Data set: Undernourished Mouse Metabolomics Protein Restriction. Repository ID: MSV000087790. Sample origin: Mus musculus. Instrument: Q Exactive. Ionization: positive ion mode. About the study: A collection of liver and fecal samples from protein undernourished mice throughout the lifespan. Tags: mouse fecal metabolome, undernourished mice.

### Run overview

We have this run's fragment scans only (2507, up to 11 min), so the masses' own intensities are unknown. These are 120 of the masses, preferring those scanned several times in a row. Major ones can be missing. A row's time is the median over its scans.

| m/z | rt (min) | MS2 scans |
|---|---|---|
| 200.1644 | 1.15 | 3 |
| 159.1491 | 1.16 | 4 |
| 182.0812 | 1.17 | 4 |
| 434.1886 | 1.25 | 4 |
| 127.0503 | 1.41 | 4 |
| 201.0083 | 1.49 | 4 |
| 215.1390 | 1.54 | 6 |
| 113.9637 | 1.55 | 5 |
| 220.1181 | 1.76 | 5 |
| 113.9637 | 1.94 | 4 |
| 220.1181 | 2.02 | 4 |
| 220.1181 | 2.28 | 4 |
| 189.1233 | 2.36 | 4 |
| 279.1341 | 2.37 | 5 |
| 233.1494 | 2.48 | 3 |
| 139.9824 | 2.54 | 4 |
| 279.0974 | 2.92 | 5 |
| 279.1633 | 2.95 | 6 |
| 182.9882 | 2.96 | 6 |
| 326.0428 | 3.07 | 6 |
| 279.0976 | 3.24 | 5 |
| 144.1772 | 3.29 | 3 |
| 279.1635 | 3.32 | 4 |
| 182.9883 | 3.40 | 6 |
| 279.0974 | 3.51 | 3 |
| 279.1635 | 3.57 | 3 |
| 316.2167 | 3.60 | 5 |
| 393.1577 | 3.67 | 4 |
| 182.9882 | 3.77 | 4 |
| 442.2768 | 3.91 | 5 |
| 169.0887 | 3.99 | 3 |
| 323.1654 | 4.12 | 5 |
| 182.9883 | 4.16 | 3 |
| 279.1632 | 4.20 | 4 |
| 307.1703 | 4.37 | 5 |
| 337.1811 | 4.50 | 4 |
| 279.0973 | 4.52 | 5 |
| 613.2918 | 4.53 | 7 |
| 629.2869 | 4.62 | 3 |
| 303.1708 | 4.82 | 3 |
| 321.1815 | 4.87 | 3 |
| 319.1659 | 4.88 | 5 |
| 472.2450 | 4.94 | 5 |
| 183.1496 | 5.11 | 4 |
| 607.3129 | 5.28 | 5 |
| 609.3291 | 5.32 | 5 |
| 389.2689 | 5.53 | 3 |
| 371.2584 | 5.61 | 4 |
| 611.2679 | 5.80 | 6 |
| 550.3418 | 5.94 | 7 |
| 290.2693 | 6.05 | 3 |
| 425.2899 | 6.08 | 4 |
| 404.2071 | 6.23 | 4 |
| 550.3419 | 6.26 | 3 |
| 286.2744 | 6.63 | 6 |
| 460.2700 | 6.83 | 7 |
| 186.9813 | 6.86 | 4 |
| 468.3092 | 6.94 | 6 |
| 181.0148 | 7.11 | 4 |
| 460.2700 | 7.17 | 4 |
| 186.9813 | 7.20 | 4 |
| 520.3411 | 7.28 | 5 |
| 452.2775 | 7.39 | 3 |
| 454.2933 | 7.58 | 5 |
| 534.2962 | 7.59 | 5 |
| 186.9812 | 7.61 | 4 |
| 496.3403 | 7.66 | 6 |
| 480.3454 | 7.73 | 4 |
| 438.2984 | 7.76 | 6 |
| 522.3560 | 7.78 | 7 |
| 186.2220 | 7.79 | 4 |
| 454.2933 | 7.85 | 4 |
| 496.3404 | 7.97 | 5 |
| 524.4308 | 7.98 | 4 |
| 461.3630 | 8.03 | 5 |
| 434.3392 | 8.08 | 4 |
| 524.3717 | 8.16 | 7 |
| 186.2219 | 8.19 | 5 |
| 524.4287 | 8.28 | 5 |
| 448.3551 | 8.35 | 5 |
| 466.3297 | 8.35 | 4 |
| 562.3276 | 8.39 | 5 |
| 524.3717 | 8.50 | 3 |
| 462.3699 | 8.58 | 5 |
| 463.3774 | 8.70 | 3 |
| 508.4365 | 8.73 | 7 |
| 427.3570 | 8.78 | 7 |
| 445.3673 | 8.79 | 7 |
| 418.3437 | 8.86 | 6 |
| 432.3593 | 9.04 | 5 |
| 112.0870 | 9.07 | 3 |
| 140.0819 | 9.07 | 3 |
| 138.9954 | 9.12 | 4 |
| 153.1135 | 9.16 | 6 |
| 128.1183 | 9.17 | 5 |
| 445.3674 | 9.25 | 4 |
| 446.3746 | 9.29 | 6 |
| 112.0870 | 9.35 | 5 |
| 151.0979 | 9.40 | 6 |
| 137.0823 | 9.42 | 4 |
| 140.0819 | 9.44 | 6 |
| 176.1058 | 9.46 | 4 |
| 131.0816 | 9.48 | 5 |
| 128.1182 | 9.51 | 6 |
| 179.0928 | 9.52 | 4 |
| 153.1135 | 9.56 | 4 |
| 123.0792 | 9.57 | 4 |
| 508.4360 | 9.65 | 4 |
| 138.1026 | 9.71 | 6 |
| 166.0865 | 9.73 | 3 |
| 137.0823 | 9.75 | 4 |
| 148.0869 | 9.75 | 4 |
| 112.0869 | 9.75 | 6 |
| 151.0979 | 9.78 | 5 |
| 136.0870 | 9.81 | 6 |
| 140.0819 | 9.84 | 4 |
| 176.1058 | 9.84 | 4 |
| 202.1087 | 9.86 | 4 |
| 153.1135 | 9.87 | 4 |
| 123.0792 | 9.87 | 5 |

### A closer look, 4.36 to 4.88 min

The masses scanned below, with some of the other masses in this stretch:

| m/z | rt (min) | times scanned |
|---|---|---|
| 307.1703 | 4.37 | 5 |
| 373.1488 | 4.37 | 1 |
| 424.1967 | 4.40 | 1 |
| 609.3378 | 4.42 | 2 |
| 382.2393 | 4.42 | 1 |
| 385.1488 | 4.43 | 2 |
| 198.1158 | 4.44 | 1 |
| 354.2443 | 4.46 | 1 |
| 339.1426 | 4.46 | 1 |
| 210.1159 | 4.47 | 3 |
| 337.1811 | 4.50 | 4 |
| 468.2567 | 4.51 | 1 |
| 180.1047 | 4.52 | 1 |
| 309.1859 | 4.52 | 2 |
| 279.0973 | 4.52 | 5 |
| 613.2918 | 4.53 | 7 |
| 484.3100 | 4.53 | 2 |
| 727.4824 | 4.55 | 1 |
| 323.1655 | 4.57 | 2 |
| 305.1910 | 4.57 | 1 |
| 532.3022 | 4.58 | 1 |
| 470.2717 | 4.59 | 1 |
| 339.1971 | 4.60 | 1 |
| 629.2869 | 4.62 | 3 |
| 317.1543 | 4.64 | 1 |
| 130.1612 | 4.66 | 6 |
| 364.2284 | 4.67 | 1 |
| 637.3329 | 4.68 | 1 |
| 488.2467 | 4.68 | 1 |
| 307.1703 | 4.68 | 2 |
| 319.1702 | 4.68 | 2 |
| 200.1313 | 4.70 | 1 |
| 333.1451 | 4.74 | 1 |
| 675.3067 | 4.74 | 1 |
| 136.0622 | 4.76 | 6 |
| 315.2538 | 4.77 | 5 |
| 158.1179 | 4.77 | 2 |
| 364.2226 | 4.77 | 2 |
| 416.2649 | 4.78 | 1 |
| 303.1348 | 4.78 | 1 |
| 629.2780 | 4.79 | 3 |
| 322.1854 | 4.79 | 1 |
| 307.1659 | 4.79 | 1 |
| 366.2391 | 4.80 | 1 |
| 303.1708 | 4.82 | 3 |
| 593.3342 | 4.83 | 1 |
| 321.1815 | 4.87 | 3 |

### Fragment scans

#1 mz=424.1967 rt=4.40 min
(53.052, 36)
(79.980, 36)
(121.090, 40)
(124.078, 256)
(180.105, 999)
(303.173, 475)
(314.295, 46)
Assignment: Ion formula C21H30NO8+; adduct and structure open. A better scan would help confirm this. Some main peaks are unassigned, so the spectrum may be mixed.

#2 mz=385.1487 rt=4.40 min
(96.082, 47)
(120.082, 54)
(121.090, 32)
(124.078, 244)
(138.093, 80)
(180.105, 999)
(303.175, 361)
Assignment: Ion C20H22FN4OS+; neutral C20H21FN4OS, RDBE 12; structure open.
Peak assignments: 120.082 = C5H11FNO+

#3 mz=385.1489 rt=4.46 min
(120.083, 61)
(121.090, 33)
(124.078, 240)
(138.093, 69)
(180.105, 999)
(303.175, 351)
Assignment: Formula C20H21FN4OS ([M+H]+), rings plus double bonds: 12. No structure assigned.
Peak assignments: 120.083 = C5H11FNO+

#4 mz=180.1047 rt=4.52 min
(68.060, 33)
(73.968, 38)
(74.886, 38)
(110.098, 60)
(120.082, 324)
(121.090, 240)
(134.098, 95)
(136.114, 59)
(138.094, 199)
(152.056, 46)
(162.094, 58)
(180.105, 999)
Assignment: Precursor loses C2H2O to 138.094, CO2 to 136.114, CH2O2 to 134.098, C2H4O2 to 120.082.

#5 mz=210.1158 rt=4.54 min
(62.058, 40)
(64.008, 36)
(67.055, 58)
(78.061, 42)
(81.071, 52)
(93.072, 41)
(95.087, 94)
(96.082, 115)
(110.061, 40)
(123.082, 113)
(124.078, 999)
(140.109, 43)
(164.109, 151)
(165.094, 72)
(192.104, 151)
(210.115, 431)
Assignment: Precursor loses H2O to 192.104, CH2O2 to 164.109.

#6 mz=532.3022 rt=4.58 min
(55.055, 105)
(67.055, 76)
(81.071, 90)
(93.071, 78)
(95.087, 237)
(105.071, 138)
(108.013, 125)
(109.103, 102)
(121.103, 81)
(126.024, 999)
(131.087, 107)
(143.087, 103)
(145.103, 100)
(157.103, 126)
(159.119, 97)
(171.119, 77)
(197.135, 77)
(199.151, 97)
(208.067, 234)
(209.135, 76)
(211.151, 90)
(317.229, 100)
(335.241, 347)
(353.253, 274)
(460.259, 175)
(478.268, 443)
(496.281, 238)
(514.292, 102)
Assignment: Precursor loses H2O to 514.292, 2 H2O to 496.281.

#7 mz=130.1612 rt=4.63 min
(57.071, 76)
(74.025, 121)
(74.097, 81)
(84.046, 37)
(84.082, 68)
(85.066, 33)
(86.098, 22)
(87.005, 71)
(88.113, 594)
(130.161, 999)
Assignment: Precursor loses C3H6 to 88.113, C4H8 to 74.097.

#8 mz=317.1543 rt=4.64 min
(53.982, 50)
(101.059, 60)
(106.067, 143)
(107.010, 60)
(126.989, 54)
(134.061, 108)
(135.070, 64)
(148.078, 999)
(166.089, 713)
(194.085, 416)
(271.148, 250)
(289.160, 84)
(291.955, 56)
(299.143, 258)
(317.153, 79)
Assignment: Precursor loses H2O to 299.143, CH2O2 to 271.148.

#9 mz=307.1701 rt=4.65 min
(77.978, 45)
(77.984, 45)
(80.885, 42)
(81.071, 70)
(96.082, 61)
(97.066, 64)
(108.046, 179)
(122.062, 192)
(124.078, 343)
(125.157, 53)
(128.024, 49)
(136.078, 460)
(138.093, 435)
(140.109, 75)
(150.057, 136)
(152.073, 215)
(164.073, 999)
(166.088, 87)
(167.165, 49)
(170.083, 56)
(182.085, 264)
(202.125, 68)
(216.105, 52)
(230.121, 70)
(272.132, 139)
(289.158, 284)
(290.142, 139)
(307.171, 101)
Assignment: Precursor loses NH3 to 290.142, H2O to 289.158, H2O + NH3 to 272.132.

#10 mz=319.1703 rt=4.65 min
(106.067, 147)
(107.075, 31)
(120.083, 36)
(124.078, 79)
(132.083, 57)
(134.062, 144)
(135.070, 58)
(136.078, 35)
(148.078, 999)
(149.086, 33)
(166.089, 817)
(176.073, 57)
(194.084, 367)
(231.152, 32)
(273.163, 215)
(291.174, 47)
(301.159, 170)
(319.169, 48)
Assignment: Precursor loses H2O to 301.159, CH2O2 to 273.163.

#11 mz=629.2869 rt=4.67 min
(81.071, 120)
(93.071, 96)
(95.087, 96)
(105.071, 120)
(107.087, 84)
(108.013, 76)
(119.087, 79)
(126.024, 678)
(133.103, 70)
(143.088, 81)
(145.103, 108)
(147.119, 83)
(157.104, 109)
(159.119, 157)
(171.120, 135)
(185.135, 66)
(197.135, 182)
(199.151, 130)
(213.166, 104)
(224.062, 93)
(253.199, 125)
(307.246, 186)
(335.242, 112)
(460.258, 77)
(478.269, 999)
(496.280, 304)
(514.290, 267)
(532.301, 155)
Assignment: No annotation.

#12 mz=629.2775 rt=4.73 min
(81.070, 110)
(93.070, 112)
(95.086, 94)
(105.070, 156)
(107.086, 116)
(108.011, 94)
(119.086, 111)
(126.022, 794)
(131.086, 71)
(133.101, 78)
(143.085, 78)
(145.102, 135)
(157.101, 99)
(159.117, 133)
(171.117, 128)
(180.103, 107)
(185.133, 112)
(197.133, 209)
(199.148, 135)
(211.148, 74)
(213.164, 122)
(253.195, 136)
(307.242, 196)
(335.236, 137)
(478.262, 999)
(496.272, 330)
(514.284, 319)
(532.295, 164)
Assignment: Likely formula C26H45NO11S2 ([M+NH4]+, ion C26H49N2O11S2+). (p = 0.92). Likely class: Steroids and steroid derivatives.
Peak assignments: 532.295 = C26H46NO8S+ loss of H3NO3S; 253.195 = C19H25+; 213.164 = C16H21+; 211.148 = C16H19+; 199.148 = C15H19+; 197.133 = C15H17+; 185.133 = C14H17+; 180.103 = C10H14NO2+; 171.117 = C13H15+; 159.117 = C12H15+; 157.101 = C12H13+; 145.102 = C11H13+; 143.085 = C11H11+; 133.101 = C10H13+; 131.086 = C10H11+; 126.022 = C2H8NO3S+; 119.086 = C9H11+; 108.011 = C2H6NO2S+; 107.086 = C8H11+; 105.070 = C8H9+; 95.086 = C7H11+; 93.070 = C7H9+; 81.070 = C6H9+

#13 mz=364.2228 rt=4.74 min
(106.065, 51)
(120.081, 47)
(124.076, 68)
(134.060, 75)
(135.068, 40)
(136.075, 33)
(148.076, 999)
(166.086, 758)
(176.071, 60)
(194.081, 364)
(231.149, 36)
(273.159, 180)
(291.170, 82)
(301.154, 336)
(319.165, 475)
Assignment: Precursor loses C2H7N to 319.165, C3H9NO2 to 273.159. Formula candidates: C19H30N3O4+, score 0.51. The first would be C19H29N3O4 as [M+H]+. Assuming C19H30N3O4+: assigned ions: 319.165 C17H23N2O4+, 301.154 C17H21N2O3+, 291.170 C16H23N2O3+, 273.159 C16H21N2O2+, 194.081 C10H12NO3+, 176.071 C10H10NO2+, 166.086 C9H12NO2+, 148.076 C9H10NO+, 134.060 C8H8NO+, 124.076 C7H10NO+, 120.081 C8H10N+, 106.065 C7H8N+.

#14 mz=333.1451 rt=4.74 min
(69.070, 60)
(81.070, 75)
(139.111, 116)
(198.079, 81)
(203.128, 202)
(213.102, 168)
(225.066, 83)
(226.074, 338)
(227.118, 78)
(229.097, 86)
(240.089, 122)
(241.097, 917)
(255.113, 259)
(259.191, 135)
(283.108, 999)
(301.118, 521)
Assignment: Likely formula C17H20N2O5 ([M+H]+, ion C17H21N2O5+). (p = 0.94).
Peak assignments: 301.118 = C16H17N2O4+ loss of CH4O; 283.108 = C16H15N2O3+; 255.113 = C15H15N2O2+ loss of C2H6O3; 241.097 = C14H13N2O2+ loss of C3H8O3; 240.089 = C14H12N2O2+•; 229.097 = C13H13N2O2+; 227.118 = C14H15N2O+; 226.074 = C13H10N2O2+•; 213.102 = C13H13N2O+; 139.111 = C9H15O+; 81.070 = C6H9+; 69.070 = C5H9+

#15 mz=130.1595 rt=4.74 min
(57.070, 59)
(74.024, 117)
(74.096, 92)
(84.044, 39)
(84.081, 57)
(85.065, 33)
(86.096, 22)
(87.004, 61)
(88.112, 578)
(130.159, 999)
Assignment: Ion formula C8H20N+; adduct and structure open. (p = 1.00). Likely class: Organonitrogen compounds.
Peak assignments: 130.159 = C8H20N+ (precursor); 88.112 = C5H14N+ loss of C3H6; 74.096 = C4H12N+ loss of C4H8; 57.070 = C4H9+ loss of C4H11N

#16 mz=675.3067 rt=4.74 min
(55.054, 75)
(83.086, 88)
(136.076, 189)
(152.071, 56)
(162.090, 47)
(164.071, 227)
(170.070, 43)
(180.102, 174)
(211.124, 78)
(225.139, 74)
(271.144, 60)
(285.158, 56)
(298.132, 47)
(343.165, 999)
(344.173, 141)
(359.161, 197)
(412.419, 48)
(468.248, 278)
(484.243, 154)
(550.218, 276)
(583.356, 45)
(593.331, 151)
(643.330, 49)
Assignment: Small ions: 136.076 C8H10NO+, 83.086 C6H11+, 55.054 C4H7+. Often a marker: 136.076 (tyrosine immonium); isomers are possible. Formula candidates: C37H47N4O4S2+, score 0.12.

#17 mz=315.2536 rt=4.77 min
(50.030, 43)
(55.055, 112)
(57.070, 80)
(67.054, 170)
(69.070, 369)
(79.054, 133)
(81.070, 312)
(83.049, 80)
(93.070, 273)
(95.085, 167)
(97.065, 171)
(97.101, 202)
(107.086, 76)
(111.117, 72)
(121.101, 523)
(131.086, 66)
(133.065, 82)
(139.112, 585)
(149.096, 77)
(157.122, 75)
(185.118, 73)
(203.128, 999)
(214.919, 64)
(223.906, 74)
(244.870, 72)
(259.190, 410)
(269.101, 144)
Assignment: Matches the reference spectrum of Dibutyl sebacate. Formula C18H34O4, ion [M+H]+, structure CCCCOC(=O)CCCCCCCCC(=O)OCCCC. (Lipids and lipid-like molecules > Fatty Acyls).
Peak assignments: 259.190 = C14H27O4+ from *OC(=O)CCCCCCCCC(=O)OCCCC; 203.128 = C10H19O4+; 185.118 = C10H17O3+; 157.122 = C9H17O2+ from *CCCCC(=O)OCCCC; 149.096 = C10H13O+; 139.112 = C9H15O+; 131.086 = C10H11+; 121.101 = C9H13+; 111.117 = C8H15+; 107.086 = C8H11+; 97.101 = C7H13+; 97.065 = C6H9O+; 95.085 = C7H11+; 93.070 = C7H9+; 83.049 = C5H7O+; 81.070 = C6H9+; 79.054 = C6H7+; 69.070 = C5H9+; 67.054 = C5H7+; 57.070 = C4H9+ from *CCCC; 55.055 = C4H7+

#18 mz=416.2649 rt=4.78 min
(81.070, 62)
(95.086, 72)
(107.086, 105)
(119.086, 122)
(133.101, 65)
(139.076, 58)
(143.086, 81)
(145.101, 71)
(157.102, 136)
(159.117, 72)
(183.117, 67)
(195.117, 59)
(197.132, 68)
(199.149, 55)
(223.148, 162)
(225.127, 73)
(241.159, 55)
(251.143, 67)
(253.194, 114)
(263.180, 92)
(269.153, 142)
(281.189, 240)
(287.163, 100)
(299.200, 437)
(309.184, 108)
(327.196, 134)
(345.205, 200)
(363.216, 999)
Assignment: Likely formula C21H34O7 ([M+NH4]+, ion C21H38NO7+). (p = 0.83).
Peak assignments: 363.216 = C21H31O5+ loss of 2 H2O + NH3; 345.205 = C21H29O4+; 327.196 = C21H27O3+; 299.200 = C20H27O2+; 287.163 = C18H23O3+; 281.189 = C20H25O+; 269.153 = C18H21O2+; 253.194 = C19H25+; 225.127 = C16H17O+; 223.148 = C17H19+; 197.132 = C15H17+; 195.117 = C15H15+; 183.117 = C14H15+; 159.117 = C12H15+; 157.102 = C12H13+; 145.101 = C11H13+; 143.086 = C11H11+; 139.076 = C8H11O2+; 133.101 = C10H13+; 119.086 = C9H11+; 107.086 = C8H11+; 95.086 = C7H11+; 81.070 = C6H9+

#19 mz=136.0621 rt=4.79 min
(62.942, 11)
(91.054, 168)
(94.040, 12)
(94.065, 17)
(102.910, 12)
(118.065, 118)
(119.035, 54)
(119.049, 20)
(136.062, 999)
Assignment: Ion formula C5H6N5+; adduct and structure open.

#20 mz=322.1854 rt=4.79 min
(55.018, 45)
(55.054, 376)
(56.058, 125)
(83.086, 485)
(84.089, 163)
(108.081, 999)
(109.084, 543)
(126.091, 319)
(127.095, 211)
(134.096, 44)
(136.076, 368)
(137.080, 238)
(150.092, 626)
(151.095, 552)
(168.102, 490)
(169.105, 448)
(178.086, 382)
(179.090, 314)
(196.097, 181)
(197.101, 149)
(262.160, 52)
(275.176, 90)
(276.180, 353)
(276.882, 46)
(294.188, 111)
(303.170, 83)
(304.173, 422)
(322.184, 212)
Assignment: Tentative composition C17H25N2O4+. The selected precursor is its M+1 isotope peak. (p = 0.57)

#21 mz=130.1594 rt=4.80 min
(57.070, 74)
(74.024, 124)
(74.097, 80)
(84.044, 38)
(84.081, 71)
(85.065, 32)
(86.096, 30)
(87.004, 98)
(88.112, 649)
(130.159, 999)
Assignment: Ion formula C8H20N+; adduct and structure open. (p = 1.00).
Peak assignments: 130.159 = C8H20N+ (precursor); 88.112 = C5H14N+ loss of C3H6; 86.096 = C5H12N+ loss of C3H8; 74.097 = C4H12N+ loss of C4H8; 57.070 = C4H9+ loss of C4H11N

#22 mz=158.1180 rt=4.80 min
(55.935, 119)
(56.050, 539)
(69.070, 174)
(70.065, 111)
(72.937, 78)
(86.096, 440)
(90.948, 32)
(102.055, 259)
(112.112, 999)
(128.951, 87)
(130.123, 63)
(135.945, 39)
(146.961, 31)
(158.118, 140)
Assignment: Likely formula C8H15NO2 ([M+H]+, ion C8H16NO2+). (p = 0.85).
Peak assignments: 158.118 = C8H16NO2+ (precursor); 130.123 = C7H16NO+ loss of CO; 112.112 = C7H14N+ loss of CH2O2; 102.055 = C4H8NO2+ loss of C4H8; 86.096 = C5H12N+ loss of C3H4O2; 70.065 = C4H8N+ loss of C4H8O2; 69.070 = C5H9+ loss of C3H7NO2; 56.050 = C3H6N+
Structure candidates for C8H15NO2 [M+H]+, most likely first: 0.13 2-(ethenylamino)-4-methylpentanoic acid, C=CNC(CC(C)C)C(=O)O; 0.04 2-methyl-4-(2-methylpropyl)-1,3-oxazolidin-5-one, CC(C)CC1NC(C)OC1=O; 0.83 not listed

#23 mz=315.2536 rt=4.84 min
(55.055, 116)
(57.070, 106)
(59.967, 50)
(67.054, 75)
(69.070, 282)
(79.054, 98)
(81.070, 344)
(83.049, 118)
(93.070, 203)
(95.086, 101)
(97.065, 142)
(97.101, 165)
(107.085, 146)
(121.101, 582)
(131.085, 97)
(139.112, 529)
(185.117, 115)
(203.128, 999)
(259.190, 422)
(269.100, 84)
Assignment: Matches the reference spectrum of Dibutyl sebacate. Formula C18H34O4, ion [M+H]+, structure CCCCOC(=O)CCCCCCCCC(=O)OCCCC.
Peak assignments: 259.190 = C14H27O4+ from *OC(=O)CCCCCCCCC(=O)OCCCC; 203.128 = C10H19O4+; 185.117 = C10H17O3+; 139.112 = C9H15O+; 131.085 = C10H11+; 121.101 = C9H13+; 107.085 = C8H11+; 97.101 = C7H13+; 97.065 = C6H9O+; 95.086 = C7H11+; 93.070 = C7H9+; 83.049 = C5H7O+; 81.070 = C6H9+; 79.054 = C6H7+; 69.070 = C5H9+; 67.054 = C5H7+; 57.070 = C4H9+ from *CCCC; 55.055 = C4H7+

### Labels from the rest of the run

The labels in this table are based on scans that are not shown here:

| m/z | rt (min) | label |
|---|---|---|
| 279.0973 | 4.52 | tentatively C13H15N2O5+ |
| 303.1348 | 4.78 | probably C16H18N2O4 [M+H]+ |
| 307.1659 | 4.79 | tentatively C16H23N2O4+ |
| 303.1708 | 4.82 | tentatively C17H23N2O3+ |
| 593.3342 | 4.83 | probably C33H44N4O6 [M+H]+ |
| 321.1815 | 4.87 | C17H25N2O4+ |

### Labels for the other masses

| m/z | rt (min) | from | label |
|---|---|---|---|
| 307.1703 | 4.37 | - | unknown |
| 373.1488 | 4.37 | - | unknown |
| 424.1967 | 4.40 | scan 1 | probably C21H30NO8+ (the spectrum may be mixed) |
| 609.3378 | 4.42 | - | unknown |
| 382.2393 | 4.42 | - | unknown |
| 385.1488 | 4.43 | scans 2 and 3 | probably C20H21FN4OS [M+H]+ |
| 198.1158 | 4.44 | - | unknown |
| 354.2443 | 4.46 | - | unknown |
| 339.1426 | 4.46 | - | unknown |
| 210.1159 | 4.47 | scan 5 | unknown |
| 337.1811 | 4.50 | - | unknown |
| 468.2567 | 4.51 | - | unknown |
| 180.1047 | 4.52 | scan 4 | unknown |
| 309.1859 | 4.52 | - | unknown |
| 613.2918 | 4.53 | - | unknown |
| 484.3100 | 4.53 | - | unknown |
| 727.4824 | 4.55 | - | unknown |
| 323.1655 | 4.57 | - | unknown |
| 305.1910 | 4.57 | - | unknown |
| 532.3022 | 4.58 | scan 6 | unknown |
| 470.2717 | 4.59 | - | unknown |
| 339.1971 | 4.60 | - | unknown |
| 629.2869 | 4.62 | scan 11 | unknown |
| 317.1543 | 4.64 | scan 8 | unknown |
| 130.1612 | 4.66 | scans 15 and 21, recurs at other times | C8H20N+ (perhaps background, or a peak's tail) |
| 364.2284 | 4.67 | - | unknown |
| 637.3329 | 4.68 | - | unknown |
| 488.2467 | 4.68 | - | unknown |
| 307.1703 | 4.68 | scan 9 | unknown |
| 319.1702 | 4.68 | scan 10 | unknown |
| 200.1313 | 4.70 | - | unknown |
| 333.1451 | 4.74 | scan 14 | probably C17H20N2O5 [M+H]+ |
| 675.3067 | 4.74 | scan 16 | unknown |
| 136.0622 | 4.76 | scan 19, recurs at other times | probably C5H6N5+ (perhaps background, or a peak's tail) |
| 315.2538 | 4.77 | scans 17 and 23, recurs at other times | putatively Dibutyl sebacate, C18H34O4 [M+H]+, usually a lab contaminant (perhaps background, or a peak's tail) |
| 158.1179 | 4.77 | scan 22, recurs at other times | probably C8H15NO2 [M+H]+ (perhaps background, or a peak's tail) |
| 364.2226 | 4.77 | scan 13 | unknown |
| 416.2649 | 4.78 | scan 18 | probably C21H34O7 [M+NH4]+ |
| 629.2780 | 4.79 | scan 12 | probably C26H45NO11S2 [M+NH4]+ |
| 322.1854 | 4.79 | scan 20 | perhaps an isotope peak of C17H25N2O4+ |
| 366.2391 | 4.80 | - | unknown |